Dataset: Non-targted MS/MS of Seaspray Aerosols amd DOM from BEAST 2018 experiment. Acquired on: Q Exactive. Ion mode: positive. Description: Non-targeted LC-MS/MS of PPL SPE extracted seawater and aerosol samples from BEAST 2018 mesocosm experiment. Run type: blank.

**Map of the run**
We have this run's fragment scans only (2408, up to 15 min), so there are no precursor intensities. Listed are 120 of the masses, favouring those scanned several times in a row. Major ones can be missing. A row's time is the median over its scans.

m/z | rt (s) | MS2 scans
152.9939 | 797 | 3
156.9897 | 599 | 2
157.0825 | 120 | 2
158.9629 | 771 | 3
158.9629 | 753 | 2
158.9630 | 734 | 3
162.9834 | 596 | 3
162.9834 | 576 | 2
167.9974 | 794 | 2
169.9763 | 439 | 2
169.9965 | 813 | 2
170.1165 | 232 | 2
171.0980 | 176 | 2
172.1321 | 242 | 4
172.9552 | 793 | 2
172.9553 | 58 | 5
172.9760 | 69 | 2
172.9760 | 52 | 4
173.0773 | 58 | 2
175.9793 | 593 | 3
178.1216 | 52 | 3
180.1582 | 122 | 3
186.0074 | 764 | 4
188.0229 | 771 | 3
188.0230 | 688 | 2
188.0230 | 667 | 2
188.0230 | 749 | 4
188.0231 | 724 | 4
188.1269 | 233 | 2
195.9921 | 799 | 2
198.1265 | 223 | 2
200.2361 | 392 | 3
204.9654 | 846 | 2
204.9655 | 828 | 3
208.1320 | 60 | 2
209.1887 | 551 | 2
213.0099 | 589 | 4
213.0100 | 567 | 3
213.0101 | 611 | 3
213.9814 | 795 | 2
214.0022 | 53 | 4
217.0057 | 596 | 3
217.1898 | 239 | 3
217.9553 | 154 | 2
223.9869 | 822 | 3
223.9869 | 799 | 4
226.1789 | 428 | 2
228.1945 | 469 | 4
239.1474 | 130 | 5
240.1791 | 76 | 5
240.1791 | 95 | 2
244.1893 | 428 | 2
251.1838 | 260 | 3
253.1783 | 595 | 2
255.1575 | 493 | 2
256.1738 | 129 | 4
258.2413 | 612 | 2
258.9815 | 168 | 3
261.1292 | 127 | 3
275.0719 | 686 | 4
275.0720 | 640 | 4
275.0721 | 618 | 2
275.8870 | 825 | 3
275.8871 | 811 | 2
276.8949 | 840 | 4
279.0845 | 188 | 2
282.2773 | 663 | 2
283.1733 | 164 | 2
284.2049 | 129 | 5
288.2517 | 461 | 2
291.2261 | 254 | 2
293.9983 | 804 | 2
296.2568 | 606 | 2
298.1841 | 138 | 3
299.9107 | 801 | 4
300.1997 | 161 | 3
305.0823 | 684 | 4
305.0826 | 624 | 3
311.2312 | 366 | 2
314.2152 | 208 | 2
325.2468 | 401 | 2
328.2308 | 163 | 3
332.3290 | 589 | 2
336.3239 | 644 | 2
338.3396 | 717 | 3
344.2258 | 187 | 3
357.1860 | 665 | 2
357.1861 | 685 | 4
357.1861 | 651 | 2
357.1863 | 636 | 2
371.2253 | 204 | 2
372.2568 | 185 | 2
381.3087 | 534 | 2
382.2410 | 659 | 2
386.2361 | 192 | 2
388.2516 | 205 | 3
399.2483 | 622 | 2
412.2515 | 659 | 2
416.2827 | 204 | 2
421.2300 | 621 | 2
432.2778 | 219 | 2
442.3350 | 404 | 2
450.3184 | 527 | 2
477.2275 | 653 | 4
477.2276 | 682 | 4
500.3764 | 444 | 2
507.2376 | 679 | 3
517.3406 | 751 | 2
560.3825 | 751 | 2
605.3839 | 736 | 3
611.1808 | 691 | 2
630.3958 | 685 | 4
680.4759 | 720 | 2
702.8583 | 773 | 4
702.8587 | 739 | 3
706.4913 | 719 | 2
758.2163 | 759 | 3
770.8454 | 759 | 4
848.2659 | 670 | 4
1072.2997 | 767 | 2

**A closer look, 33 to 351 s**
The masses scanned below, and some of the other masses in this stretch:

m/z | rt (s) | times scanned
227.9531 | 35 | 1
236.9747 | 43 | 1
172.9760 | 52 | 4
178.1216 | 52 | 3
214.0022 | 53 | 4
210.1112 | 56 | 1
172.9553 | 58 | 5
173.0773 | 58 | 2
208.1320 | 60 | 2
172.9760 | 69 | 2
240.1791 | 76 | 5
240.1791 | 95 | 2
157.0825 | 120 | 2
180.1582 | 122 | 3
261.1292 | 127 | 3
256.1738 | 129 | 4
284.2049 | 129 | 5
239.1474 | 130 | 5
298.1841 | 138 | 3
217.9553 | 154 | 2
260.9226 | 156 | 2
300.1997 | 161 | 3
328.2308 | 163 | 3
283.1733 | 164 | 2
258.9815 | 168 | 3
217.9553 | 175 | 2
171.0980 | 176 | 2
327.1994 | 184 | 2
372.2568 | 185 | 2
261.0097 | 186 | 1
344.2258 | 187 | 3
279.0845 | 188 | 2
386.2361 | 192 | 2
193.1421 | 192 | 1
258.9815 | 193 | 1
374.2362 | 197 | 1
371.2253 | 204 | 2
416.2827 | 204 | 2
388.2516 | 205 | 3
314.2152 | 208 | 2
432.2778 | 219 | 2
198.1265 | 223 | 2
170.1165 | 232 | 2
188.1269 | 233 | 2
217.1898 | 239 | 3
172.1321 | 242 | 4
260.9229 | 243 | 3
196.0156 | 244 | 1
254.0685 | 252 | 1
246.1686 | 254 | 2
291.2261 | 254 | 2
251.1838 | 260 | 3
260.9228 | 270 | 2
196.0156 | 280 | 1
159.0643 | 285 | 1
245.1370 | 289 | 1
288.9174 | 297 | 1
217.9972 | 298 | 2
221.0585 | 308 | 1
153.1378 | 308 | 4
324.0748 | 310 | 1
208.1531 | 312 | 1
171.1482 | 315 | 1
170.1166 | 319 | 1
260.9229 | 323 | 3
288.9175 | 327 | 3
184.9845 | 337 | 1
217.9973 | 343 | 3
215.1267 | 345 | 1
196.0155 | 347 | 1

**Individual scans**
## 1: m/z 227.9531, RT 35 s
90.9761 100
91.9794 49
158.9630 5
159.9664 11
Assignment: Likely inorganic or metal-containing ion.

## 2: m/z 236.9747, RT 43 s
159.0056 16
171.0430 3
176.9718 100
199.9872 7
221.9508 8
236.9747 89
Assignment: Likely inorganic or metal-containing ion.

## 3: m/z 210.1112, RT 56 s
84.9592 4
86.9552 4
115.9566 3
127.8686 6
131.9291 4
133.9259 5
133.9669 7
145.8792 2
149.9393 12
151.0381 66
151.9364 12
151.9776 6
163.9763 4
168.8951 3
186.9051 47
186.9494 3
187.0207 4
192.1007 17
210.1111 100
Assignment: Ion formula C11H16NO3+; adduct and structure open. A better scan would help confirm this.
Peak formulas, by exact mass:
  210.1111 = C11H16NO3+ precursor
  192.1007 = C11H14NO2+ loss of H2O
  151.0381 = C8H7O3+ loss of C3H9N

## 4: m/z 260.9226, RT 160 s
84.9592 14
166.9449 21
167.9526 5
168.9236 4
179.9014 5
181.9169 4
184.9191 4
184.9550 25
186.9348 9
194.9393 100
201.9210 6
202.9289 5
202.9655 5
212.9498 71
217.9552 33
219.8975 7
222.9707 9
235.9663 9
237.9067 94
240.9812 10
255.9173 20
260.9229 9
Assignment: Likely inorganic or metal-containing ion.

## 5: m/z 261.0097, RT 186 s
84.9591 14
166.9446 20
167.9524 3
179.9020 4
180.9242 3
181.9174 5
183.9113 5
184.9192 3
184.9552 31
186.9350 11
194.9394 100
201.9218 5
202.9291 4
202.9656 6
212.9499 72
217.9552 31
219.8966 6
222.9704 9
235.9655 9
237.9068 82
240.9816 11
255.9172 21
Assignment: Likely inorganic or metal-containing ion.

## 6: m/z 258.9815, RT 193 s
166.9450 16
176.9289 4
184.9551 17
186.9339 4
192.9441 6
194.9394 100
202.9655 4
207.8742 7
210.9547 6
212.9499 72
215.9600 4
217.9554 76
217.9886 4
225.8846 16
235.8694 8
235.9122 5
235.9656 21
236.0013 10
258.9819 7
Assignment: Likely inorganic or metal-containing ion.

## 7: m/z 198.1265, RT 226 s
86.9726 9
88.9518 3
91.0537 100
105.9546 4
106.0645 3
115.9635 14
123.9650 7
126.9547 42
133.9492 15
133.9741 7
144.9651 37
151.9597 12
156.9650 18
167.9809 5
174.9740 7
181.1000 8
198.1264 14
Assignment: Ion formula C14H16N+; adduct and structure open. Some main peaks are unassigned, so the spectrum may be mixed.

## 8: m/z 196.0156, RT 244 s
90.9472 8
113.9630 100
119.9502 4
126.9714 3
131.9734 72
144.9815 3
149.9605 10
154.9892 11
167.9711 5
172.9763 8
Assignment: Likely inorganic or metal-containing ion.

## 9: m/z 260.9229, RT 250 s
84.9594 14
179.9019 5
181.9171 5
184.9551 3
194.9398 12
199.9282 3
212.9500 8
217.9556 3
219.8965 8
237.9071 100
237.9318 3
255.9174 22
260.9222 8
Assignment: Likely inorganic or metal-containing ion.

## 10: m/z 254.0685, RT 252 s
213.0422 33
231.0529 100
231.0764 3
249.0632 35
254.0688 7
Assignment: Likely metal adduct ion.

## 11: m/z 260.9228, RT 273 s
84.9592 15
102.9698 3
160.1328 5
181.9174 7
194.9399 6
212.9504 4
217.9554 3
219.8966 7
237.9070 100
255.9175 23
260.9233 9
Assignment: Likely inorganic or metal-containing ion.

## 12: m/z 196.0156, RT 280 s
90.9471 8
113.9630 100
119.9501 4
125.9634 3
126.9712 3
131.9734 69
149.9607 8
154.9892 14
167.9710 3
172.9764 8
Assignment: Likely inorganic or metal-containing ion.

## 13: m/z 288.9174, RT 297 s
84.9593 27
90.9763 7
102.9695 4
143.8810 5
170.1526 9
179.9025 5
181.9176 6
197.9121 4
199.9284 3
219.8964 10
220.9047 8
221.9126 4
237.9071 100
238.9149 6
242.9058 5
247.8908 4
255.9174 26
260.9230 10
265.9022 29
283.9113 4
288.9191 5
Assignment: Likely inorganic or metal-containing ion.

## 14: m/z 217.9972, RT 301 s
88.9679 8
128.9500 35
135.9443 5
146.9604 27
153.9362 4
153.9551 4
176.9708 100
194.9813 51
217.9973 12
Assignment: Likely inorganic or metal-containing ion.

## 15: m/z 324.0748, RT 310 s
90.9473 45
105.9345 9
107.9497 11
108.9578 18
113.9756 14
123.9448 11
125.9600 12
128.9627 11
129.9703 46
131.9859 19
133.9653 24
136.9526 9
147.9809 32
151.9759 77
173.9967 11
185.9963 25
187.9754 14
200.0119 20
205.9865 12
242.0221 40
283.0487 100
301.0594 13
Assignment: Probably not a sample metabolite as such: iron adduct ion, FeC13H20N2O4+.

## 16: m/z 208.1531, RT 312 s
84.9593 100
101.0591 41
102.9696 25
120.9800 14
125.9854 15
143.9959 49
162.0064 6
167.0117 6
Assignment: Likely formula C9H18O4 ([M+NH4]+, ion C9H22NO4+). Some main peaks are unassigned, so the spectrum may be mixed.

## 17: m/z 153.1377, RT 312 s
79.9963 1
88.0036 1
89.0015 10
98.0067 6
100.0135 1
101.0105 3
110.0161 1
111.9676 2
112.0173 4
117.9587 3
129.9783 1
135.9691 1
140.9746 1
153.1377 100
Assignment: Tentative composition C9H17N2+. Another ion of the same compound would help confirm this.

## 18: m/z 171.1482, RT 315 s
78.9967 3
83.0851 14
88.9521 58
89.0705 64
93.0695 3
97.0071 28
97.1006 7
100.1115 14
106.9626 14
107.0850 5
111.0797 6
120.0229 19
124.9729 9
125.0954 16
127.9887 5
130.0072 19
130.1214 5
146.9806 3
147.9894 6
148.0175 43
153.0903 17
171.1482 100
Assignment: Likely formula C9H18N2O ([M+H]+, ion C9H19N2O+).

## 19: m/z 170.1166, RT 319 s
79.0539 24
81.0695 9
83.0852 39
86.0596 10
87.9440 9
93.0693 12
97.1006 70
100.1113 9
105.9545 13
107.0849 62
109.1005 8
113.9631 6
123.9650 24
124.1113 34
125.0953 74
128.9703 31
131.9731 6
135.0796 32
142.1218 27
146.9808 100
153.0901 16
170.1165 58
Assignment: Ion formula C9H16NO2+; adduct and structure open. Possibly formed in the source.
Peak formulas, by exact mass:
  170.1165 = C9H16NO2+ precursor
  153.0901 = C9H13O2+ loss of NH3
  142.1218 = C8H16NO+ loss of CO
  135.0796 = C9H11O+ loss of H2O + NH3
  125.0953 = C8H13O+ loss of CH3NO
  124.1113 = C8H14N+ loss of CH2O2
  109.1005 = C8H13+ loss of CH3NO2
  107.0849 = C8H11+ loss of CH5NO2
  100.1113 = C6H14N+ loss of C3H2O2
  97.1006 = C7H13+ loss of C2H3NO2
  93.0693 = C7H9+ loss of C2H7NO2
  86.0596 = C4H8NO+ loss of C5H8O
  83.0852 = C6H11+ loss of C3H5NO2
  81.0695 = C6H9+ loss of C3H7NO2
  79.0539 = C6H7+ loss of C3H9NO2

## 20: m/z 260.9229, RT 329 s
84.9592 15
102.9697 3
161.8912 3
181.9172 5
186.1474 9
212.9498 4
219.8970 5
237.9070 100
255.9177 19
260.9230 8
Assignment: Likely inorganic or metal-containing ion.

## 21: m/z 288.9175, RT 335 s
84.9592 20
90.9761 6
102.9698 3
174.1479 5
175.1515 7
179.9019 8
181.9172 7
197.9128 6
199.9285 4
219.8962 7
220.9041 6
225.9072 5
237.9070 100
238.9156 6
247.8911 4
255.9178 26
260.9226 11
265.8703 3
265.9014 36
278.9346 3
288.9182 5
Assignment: Likely inorganic or metal-containing ion.

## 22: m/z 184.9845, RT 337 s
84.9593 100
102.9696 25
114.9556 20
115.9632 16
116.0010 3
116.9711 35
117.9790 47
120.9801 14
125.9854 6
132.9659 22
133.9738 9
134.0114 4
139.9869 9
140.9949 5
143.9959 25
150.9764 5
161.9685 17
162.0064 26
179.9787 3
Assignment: Likely inorganic or metal-containing ion.

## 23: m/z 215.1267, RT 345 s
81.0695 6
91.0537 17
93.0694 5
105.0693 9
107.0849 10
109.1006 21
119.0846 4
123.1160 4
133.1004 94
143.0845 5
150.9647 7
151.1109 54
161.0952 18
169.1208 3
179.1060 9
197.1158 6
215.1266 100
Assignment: Tentatively the lipid FA 11:2;O2 (C11H18O4, [M+H]+).
Peak formulas, by exact mass:
  215.1266 = C11H19O4+ precursor
  197.1158 = C11H17O3+ loss of H2O
  179.1060 = C11H15O2+ loss of 2 H2O
  161.0952 = C11H13O+ loss of 3 H2O
  151.1109 = C10H15O+ loss of CH2O2 + H2O
  143.0845 = C11H11+
  133.1004 = C10H13+
  123.1160 = C9H15+ loss of C2H4O4
  119.0846 = C9H11+
  109.1006 = C8H13+ loss of C3H6O4
  107.0849 = C8H11+ loss of C3H8O4
  105.0693 = C8H9+
  93.0694 = C7H9+ loss of C4H10O4
  91.0537 = C7H7+
  81.0695 = C6H9+ loss of C5H10O4

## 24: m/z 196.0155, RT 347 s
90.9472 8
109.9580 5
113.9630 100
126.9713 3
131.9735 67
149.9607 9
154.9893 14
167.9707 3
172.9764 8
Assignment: Likely inorganic or metal-containing ion.

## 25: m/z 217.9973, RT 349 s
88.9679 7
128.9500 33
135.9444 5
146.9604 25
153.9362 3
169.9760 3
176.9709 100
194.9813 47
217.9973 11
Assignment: Likely inorganic or metal-containing ion.

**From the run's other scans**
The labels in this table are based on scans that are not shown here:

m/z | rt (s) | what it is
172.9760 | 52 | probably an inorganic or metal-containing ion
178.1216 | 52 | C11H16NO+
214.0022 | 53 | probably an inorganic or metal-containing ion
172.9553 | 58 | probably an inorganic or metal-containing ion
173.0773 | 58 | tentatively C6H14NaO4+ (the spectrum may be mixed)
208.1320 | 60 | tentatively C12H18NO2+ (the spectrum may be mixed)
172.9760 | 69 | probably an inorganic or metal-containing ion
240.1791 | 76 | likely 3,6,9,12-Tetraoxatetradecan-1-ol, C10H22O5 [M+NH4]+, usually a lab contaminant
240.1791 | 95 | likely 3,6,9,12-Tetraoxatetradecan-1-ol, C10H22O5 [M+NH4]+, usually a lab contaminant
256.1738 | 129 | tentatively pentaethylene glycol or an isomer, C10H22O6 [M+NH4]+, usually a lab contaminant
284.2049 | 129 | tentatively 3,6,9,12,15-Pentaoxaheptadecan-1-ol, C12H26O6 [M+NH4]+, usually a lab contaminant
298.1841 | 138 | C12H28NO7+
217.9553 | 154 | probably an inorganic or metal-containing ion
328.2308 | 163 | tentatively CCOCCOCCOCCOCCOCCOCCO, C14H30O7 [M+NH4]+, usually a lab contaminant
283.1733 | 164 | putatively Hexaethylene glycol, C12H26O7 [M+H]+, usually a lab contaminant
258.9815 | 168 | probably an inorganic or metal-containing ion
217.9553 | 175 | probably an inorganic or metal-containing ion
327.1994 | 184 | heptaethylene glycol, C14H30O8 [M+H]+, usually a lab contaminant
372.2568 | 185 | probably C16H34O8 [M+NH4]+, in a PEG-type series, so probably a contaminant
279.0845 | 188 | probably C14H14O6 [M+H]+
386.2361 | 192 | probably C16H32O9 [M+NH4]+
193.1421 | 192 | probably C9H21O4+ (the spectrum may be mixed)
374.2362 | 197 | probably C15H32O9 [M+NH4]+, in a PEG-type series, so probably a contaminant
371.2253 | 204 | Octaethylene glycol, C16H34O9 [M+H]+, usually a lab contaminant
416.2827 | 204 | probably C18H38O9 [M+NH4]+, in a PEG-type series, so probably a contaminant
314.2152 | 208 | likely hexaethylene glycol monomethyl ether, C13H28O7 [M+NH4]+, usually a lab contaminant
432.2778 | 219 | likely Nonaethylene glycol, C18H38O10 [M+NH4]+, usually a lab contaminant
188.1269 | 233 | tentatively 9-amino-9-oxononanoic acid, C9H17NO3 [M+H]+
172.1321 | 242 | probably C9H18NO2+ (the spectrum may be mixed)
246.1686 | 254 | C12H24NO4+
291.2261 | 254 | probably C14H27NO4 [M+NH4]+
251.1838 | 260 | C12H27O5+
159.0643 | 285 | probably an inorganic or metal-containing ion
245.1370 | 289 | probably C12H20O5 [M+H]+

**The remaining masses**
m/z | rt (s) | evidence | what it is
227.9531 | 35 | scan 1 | probably an inorganic or metal-containing ion
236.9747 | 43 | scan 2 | probably an inorganic or metal-containing ion
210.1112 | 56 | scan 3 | probably C11H16NO3+
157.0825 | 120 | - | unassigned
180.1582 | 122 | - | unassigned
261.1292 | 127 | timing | probably [M+Na]+ of the molecule that gives 256.1738 (tentatively pentaethylene glycol or an isomer), usually a lab contaminant
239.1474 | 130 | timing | probably [M+H]+ of the molecule that gives 256.1738 (tentatively pentaethylene glycol or an isomer), usually a lab contaminant
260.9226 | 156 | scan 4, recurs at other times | probably an inorganic or metal-containing ion (perhaps background, or a peak's tail)
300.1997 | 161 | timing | probably [M+NH4]+ of the molecule that gives 283.1733 (putatively Hexaethylene glycol), usually a lab contaminant
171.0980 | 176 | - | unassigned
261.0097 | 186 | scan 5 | probably an inorganic or metal-containing ion
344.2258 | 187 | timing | probably [M+NH4]+ of the molecule that gives 327.1994 (heptaethylene glycol), usually a lab contaminant
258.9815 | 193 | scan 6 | probably an inorganic or metal-containing ion
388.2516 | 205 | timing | probably [M+NH4]+ of the molecule that gives 371.2253 (Octaethylene glycol), usually a lab contaminant
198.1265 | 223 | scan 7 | probably C14H16N+ (the spectrum may be mixed)
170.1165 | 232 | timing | probably [M+H-H2O]+ of the molecule that gives 188.1269 (tentatively 9-amino-9-oxononanoic acid)
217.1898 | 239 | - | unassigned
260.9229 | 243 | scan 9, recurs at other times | probably an inorganic or metal-containing ion (perhaps background, or a peak's tail)
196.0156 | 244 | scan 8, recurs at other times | probably an inorganic or metal-containing ion (perhaps background, or a peak's tail)
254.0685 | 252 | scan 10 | probably a metal adduct ion
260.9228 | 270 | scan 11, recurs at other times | probably an inorganic or metal-containing ion (perhaps background, or a peak's tail)
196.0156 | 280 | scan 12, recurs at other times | probably an inorganic or metal-containing ion (perhaps background, or a peak's tail)
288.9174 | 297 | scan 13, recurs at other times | probably an inorganic or metal-containing ion (perhaps background, or a peak's tail)
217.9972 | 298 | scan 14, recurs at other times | probably an inorganic or metal-containing ion (perhaps background, or a peak's tail)
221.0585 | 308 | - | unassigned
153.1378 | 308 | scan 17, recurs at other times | tentatively C9H17N2+ (perhaps background, or a peak's tail)
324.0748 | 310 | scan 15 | probably an iron adduct ion
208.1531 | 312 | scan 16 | probably C9H18O4 [M+NH4]+ (the spectrum may be mixed)
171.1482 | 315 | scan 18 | probably C9H18N2O [M+H]+
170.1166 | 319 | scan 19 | C9H16NO2+
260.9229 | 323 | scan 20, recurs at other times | probably an inorganic or metal-containing ion (perhaps background, or a peak's tail)
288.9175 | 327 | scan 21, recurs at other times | probably an inorganic or metal-containing ion (perhaps background, or a peak's tail)
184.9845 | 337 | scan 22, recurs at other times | probably an inorganic or metal-containing ion (perhaps background, or a peak's tail)
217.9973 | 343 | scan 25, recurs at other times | probably an inorganic or metal-containing ion (perhaps background, or a peak's tail)
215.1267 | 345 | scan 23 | tentatively FA 11:2;O2, C11H18O4 [M+H]+
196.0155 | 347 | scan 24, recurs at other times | probably an inorganic or metal-containing ion (perhaps background, or a peak's tail)

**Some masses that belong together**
- At 129 s, 3 masses probably come from one molecule, tentatively pentaethylene glycol or an isomer (C10H22O6), usually a lab contaminant: 256.1738 [M+NH4]+, 239.1474 [M+H]+ and 261.1292 [M+Na]+.
- At 164 s, 2 masses probably come from one molecule, putatively Hexaethylene glycol (C12H26O7), usually a lab contaminant: 283.1733 [M+H]+ and 300.1997 [M+NH4]+.
- At 184 s, 2 masses probably come from one molecule, heptaethylene glycol (C14H30O8), usually a lab contaminant: 327.1994 [M+H]+ and 344.2258 [M+NH4]+.
- At 204 s, 2 masses probably come from one molecule, Octaethylene glycol (C16H34O9), usually a lab contaminant: 371.2253 [M+H]+ and 388.2516 [M+NH4]+.
- At 233 s, 2 masses probably come from one molecule, tentatively 9-amino-9-oxononanoic acid (C9H17NO3): 188.1269 [M+H]+ and 170.1165 [M+H-H2O]+.